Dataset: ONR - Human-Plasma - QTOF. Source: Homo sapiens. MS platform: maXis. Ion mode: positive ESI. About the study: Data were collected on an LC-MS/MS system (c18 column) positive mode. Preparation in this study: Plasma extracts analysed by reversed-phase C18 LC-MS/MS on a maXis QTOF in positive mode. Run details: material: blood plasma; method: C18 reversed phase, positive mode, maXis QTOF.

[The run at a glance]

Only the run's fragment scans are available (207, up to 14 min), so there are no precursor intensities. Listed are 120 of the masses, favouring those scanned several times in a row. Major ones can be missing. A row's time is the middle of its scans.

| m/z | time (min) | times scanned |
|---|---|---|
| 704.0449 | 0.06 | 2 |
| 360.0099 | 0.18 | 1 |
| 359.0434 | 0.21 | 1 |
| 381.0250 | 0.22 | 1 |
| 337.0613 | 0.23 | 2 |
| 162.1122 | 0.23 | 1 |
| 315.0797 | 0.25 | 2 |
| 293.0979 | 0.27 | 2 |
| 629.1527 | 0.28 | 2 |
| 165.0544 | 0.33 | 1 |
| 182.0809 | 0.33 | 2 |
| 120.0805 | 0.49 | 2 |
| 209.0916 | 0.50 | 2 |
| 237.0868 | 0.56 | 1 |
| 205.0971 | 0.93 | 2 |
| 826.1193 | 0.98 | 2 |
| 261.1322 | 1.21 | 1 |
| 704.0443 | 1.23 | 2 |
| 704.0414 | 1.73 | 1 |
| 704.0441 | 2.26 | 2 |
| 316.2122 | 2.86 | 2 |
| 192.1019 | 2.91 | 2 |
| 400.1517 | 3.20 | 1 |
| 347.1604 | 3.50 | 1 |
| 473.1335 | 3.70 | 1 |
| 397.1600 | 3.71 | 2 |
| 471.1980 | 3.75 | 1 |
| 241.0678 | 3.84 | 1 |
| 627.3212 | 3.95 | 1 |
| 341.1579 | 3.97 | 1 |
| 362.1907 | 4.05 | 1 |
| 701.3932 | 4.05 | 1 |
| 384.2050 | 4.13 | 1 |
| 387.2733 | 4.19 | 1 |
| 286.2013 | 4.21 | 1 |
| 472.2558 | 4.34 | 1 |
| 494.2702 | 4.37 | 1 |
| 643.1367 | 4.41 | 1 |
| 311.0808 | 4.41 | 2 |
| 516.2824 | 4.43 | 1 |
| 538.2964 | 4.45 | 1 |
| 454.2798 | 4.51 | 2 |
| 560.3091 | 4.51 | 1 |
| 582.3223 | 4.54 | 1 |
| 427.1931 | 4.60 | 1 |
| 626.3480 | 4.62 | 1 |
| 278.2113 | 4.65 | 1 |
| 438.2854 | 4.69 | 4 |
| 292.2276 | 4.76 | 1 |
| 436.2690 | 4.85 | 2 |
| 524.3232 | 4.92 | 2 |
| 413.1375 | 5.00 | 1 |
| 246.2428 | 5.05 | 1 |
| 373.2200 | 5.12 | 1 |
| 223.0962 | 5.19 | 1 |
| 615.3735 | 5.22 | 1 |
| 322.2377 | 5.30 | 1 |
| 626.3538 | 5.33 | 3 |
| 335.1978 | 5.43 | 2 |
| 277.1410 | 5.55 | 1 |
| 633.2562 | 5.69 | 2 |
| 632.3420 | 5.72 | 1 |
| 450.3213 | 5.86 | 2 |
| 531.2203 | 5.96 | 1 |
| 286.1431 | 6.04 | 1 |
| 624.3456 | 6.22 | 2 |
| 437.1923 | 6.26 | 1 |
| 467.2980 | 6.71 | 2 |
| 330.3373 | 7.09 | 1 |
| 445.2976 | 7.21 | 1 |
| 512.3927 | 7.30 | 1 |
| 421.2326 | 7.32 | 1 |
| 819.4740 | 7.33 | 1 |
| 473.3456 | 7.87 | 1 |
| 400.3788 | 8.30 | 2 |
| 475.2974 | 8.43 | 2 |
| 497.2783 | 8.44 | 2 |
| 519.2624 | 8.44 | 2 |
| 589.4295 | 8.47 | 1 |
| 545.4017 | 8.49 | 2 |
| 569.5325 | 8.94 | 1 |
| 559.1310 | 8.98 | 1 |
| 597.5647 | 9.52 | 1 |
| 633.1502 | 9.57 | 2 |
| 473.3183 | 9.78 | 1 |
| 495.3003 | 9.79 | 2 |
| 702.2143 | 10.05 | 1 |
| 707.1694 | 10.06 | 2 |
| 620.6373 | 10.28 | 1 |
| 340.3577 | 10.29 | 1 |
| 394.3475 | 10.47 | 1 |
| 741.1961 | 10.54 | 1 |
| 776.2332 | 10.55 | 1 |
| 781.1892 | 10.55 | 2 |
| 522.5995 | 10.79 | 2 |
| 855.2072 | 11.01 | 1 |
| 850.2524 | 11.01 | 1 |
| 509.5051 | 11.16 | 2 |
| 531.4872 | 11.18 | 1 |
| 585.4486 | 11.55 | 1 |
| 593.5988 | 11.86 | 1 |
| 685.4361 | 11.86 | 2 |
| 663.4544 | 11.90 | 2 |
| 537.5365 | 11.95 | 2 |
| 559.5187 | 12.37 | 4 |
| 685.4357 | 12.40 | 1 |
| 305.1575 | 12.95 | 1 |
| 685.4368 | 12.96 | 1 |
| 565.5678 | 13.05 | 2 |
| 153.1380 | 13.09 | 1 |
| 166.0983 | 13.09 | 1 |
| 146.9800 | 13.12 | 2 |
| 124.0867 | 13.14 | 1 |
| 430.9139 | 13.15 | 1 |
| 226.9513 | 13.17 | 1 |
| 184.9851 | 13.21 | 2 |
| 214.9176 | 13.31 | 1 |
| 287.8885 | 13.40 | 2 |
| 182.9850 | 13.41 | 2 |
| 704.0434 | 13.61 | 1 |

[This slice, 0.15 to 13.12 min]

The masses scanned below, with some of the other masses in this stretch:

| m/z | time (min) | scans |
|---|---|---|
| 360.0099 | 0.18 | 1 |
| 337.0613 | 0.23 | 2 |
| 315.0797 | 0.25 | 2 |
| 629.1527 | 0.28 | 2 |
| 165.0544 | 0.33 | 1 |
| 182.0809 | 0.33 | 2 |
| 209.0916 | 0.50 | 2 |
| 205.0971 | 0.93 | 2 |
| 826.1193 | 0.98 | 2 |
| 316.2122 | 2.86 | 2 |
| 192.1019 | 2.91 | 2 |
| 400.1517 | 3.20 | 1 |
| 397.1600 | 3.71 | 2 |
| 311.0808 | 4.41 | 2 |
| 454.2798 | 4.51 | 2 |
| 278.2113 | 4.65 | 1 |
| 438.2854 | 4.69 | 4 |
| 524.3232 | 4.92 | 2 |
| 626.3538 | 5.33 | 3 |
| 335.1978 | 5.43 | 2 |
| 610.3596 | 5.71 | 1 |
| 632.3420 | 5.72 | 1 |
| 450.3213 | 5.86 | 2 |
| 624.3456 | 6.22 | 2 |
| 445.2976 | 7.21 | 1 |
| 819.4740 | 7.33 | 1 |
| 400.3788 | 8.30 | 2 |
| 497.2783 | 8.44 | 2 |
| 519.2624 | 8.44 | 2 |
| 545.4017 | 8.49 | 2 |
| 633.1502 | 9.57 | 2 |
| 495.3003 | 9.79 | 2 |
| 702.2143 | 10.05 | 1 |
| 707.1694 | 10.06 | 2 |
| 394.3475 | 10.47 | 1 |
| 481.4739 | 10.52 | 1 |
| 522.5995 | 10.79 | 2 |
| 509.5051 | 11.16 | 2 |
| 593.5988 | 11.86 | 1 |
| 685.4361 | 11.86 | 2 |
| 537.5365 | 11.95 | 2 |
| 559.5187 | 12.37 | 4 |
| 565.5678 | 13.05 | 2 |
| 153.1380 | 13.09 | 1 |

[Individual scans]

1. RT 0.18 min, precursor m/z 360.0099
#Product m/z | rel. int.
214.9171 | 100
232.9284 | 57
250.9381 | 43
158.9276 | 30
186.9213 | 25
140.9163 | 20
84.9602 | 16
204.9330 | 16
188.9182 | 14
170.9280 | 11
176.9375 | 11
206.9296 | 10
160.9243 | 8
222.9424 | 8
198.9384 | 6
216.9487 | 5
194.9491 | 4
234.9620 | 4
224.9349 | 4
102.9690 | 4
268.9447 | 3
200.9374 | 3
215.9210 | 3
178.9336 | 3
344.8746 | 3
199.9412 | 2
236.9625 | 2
Likely inorganic or metal-containing ion. (p = 0.80)

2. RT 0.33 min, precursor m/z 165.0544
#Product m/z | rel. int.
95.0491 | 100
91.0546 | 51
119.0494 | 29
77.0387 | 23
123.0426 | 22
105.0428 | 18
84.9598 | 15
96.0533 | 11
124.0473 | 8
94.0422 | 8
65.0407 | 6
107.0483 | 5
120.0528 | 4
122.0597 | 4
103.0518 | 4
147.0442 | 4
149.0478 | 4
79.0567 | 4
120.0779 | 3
The ion is C9H9O3+. This scan alone may not settle the call. (p = 0.98).
Assigned peaks: 119.0494 = C8H7O+ loss of CH2O2 | 95.0491 = C6H7O+ loss of C3H2O2 | 91.0546 = C7H7+ loss of C2H2O3 | 77.0387 = C6H5+ loss of C3H4O3

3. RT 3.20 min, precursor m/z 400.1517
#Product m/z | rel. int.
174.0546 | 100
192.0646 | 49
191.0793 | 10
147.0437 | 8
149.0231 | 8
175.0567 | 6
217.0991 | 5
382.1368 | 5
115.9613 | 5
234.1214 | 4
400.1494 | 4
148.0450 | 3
Tentatively O=C(O)c1ccccc1C(=O)NCCNCCNC(=O)c1ccccc1C(=O)O (C20H21N3O6, [M+H]+). (p = 0.69).
Chance of each structure for C20H21N3O6 [M+H]+: O=C(O)c1ccccc1C(=O)NCCNCCNC(=O)c1ccccc1C(=O)O 0.69 | something else 0.31
Assigned peaks: 400.1494 = precursor | 192.0646 = C10H10NO3+ | 174.0546 = C10H8NO2+ | 149.0231 = C8H5O3+ | 147.0437 = C9H7O2+

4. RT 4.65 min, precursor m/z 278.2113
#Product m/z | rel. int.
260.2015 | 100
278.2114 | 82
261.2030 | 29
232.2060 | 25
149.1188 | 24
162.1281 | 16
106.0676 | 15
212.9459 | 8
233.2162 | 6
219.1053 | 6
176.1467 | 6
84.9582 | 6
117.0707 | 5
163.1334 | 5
The ion is C17H28NO2+. This scan alone may not settle the call.

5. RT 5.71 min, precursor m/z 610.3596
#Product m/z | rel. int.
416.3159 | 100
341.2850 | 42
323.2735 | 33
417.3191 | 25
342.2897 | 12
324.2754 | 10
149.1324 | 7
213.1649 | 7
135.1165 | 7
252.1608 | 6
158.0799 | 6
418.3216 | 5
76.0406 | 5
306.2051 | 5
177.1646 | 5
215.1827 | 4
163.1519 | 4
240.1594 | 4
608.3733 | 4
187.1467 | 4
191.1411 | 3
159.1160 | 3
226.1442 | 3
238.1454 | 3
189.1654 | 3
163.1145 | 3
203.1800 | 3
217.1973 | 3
Tentatively CC(CCC(=O)NCC(=O)O)C1CCC2C3CCC4CC(OC5OC(C(=O)O)C(O)C(O)C5O)CCC4(C)C3CCC12C or a related isomer (C32H51NO10, [M+H]+). (p = 0.59). Class: Steroids and steroid derivatives.
Assigned peaks: 416.3159 = C26H42NO3+ loss of C6H10O7 | 323.2735 = C24H35+ | 306.2051 = C18H28NO3+ | 158.0799 = C7H12NO3+ | 149.1324 = C11H17+ | 135.1165 = C10H15+

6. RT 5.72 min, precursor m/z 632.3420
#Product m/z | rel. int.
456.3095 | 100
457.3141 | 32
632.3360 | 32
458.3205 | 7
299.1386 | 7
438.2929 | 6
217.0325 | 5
Elutes with scan 5, and the two masses fit one molecule, C32H51NO10, as [M+H]+ there and [M+Na]+ here. Tentatively CC(CCC(=O)NCC(=O)O)C1CCC2C3CCC4CC(OC5OC(C(=O)O)C(O)C(O)C5O)CCC4(C)C3CCC12C or a related isomer (C32H51NO10, [M+Na]+). (p = 0.51). Class: Steroids and steroid derivatives.
Chance of each structure for C32H51NO10 [M+Na]+: CC(CCC(=O)NCC(=O)O)C1CCC2C3CCC4CC(OC5OC(C(=O)O)C(O)C(O)C5O)CCC4(C)C3CCC12C 0.40 | something else 0.60
Assigned peaks: 632.3360 = precursor | 456.3095 = C28H42NO4+ loss of C4H9NaO6

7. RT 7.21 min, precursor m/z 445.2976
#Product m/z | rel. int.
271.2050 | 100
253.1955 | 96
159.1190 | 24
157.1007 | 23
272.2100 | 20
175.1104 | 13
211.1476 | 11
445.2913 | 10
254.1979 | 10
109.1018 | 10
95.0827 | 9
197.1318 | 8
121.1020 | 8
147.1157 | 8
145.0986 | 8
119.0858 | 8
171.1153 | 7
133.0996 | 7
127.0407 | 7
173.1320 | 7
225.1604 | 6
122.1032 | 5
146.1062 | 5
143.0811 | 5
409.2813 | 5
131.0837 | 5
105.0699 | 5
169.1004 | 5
Low-mass fragments fit 173.1320 C13H17+, 157.1007 C12H13+, 119.0858 C9H11+. No formula scored well. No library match.

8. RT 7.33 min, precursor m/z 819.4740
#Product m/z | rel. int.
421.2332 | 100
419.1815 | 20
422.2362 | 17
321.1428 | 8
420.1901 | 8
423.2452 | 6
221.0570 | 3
Best ion formula, uncertain: C36H78NaO14P2+. (p = 0.82).
Assigned peaks: 321.1428 = C12H27NaO6P+

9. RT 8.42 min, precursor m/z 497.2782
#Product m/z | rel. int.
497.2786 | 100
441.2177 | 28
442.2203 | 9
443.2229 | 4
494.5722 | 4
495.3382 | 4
Best ion formula, uncertain: C24H41N4O5S+. This scan alone may not settle the call.

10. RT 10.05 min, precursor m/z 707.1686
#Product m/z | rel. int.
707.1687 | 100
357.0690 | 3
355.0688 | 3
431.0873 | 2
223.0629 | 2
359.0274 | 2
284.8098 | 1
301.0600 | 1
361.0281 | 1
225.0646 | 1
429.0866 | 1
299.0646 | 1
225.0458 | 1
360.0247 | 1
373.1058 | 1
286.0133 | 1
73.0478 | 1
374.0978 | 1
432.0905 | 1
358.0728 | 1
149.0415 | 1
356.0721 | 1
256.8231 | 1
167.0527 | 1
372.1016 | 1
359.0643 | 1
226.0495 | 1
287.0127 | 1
Likely siloxane background ion. This scan alone may not settle the call. (p = 0.93)

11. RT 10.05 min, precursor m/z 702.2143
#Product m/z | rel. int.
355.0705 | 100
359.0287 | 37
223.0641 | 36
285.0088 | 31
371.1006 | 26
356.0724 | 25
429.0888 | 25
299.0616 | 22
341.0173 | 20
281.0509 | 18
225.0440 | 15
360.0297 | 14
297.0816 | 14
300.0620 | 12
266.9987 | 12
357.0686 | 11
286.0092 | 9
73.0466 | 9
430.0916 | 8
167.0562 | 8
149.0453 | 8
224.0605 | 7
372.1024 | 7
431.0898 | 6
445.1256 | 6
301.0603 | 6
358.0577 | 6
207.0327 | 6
Low-mass fragments fit 167.0562 C6H7N4O2+, 149.0453 C6H5N4O+. No formula scored well. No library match.

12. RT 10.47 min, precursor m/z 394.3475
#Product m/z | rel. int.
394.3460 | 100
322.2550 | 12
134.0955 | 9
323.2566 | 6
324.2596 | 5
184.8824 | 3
[M+H]+ of C28H43N, probably DODPA, CC(C)(C)CC(C)(C)c1ccc(Nc2ccc(C(C)(C)CC(C)(C)C)cc2)cc1.

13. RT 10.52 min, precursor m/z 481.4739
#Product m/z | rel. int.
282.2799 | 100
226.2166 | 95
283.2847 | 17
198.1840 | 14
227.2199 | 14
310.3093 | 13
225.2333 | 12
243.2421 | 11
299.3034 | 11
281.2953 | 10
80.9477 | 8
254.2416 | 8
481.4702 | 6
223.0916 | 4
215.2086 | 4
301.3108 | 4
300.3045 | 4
Ion C30H61N2O2+, likely [M+H]+ of C30H60N2O2; structure open.

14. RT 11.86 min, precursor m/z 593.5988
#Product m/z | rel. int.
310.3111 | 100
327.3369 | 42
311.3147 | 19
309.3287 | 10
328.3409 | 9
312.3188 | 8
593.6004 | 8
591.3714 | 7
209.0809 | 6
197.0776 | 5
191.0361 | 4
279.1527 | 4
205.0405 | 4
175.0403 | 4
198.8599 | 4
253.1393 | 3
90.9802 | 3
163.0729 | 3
The ion is C38H77N2O2+. This scan alone may not settle the call.

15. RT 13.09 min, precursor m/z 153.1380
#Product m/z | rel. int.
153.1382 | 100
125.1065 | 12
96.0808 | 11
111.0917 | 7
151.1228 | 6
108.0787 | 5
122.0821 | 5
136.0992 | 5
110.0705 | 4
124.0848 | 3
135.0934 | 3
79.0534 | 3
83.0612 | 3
Neutral losses: C2H4 to 125.1065, C3H6 to 111.0917. Low-mass fragments fit 151.1228 C9H15N2+, 125.1065 C7H13N2+, 111.0917 C6H11N2+, 96.0808 C6H10N+, 79.0534 C6H7+. No formula scored well. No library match.

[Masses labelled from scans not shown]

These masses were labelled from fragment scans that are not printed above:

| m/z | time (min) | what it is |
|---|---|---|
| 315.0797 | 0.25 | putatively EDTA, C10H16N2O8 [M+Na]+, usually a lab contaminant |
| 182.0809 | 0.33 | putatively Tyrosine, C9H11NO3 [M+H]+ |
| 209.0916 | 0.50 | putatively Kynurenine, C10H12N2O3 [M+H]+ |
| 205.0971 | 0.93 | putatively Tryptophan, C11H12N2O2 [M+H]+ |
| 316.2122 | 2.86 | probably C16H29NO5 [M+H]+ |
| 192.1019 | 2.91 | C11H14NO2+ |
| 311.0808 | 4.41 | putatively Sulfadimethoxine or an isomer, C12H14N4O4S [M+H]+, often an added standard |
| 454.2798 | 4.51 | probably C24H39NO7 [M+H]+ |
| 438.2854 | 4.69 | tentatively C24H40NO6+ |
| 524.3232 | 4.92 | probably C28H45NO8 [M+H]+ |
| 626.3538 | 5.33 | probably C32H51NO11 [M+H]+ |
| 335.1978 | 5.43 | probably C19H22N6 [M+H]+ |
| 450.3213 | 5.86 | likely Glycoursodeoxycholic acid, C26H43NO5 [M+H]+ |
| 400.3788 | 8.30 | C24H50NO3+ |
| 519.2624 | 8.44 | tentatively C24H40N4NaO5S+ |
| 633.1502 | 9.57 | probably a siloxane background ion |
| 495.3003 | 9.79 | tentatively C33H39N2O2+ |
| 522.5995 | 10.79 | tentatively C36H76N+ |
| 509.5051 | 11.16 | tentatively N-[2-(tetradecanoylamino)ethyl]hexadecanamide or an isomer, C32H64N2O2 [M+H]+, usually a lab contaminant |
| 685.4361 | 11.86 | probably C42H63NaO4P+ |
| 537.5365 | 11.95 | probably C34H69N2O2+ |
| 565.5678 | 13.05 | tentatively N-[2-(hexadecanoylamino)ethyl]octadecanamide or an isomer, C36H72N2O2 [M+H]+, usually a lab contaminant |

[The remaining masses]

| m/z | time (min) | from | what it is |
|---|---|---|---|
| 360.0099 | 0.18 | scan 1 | probably an inorganic or metal-containing ion |
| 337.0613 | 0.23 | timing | probably [M+2Na-H]+ of the molecule that gives 315.0797 (putatively EDTA), usually a lab contaminant |
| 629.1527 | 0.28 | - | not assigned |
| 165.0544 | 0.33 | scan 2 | probably C9H9O3+ |
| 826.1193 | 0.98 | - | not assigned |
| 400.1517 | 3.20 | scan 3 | tentatively O=C(O)c1ccccc1C(=O)NCCNCCNC(=O)c1ccccc1C(=O)O, C20H21N3O6 [M+H]+, usually a lab contaminant |
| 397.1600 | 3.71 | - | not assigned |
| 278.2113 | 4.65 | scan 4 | probably C17H28NO2+ |
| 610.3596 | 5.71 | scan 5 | tentatively CC(CCC(=O)NCC(=O)O)C1CCC2C3CCC4CC(OC5OC(C(=O)O)C(O)C(O)C5O)CCC4(C)C3CCC12C or an isomer, C32H51NO10 [M+H]+ |
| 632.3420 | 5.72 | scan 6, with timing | probably [M+Na]+ of the molecule that gives 610.3596 (C32H51NO10) |
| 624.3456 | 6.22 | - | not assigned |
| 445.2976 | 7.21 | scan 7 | not assigned |
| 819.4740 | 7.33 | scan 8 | tentatively C36H78NaO14P2+ |
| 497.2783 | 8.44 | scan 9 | tentatively C24H41N4O5S+ |
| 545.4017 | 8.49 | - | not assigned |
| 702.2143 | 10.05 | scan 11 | not assigned |
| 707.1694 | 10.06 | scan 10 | probably a siloxane background ion |
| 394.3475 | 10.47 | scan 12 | likely DODPA, C28H43N [M+H]+, usually a lab contaminant |
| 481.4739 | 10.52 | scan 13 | probably C30H60N2O2 [M+H]+ |
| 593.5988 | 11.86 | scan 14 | probably C38H77N2O2+ |
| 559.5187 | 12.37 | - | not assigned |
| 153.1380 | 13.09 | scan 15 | not assigned |

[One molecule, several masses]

- At 0.25 min, 2 masses probably come from one molecule, putatively EDTA (C10H16N2O8), usually a lab contaminant: 315.0797 [M+Na]+ and 337.0613 [M+2Na-H]+.
- At 5.71 min, 2 masses probably come from one molecule, tentatively CC(CCC(=O)NCC(=O)O)C1CCC2C3CCC4CC(OC5OC(C(=O)O)C(O)C(O)C5O)CCC4(C)C3CCC12C or an isomer (C32H51NO10): 610.3596 [M+H]+ and 632.3420 [M+Na]+.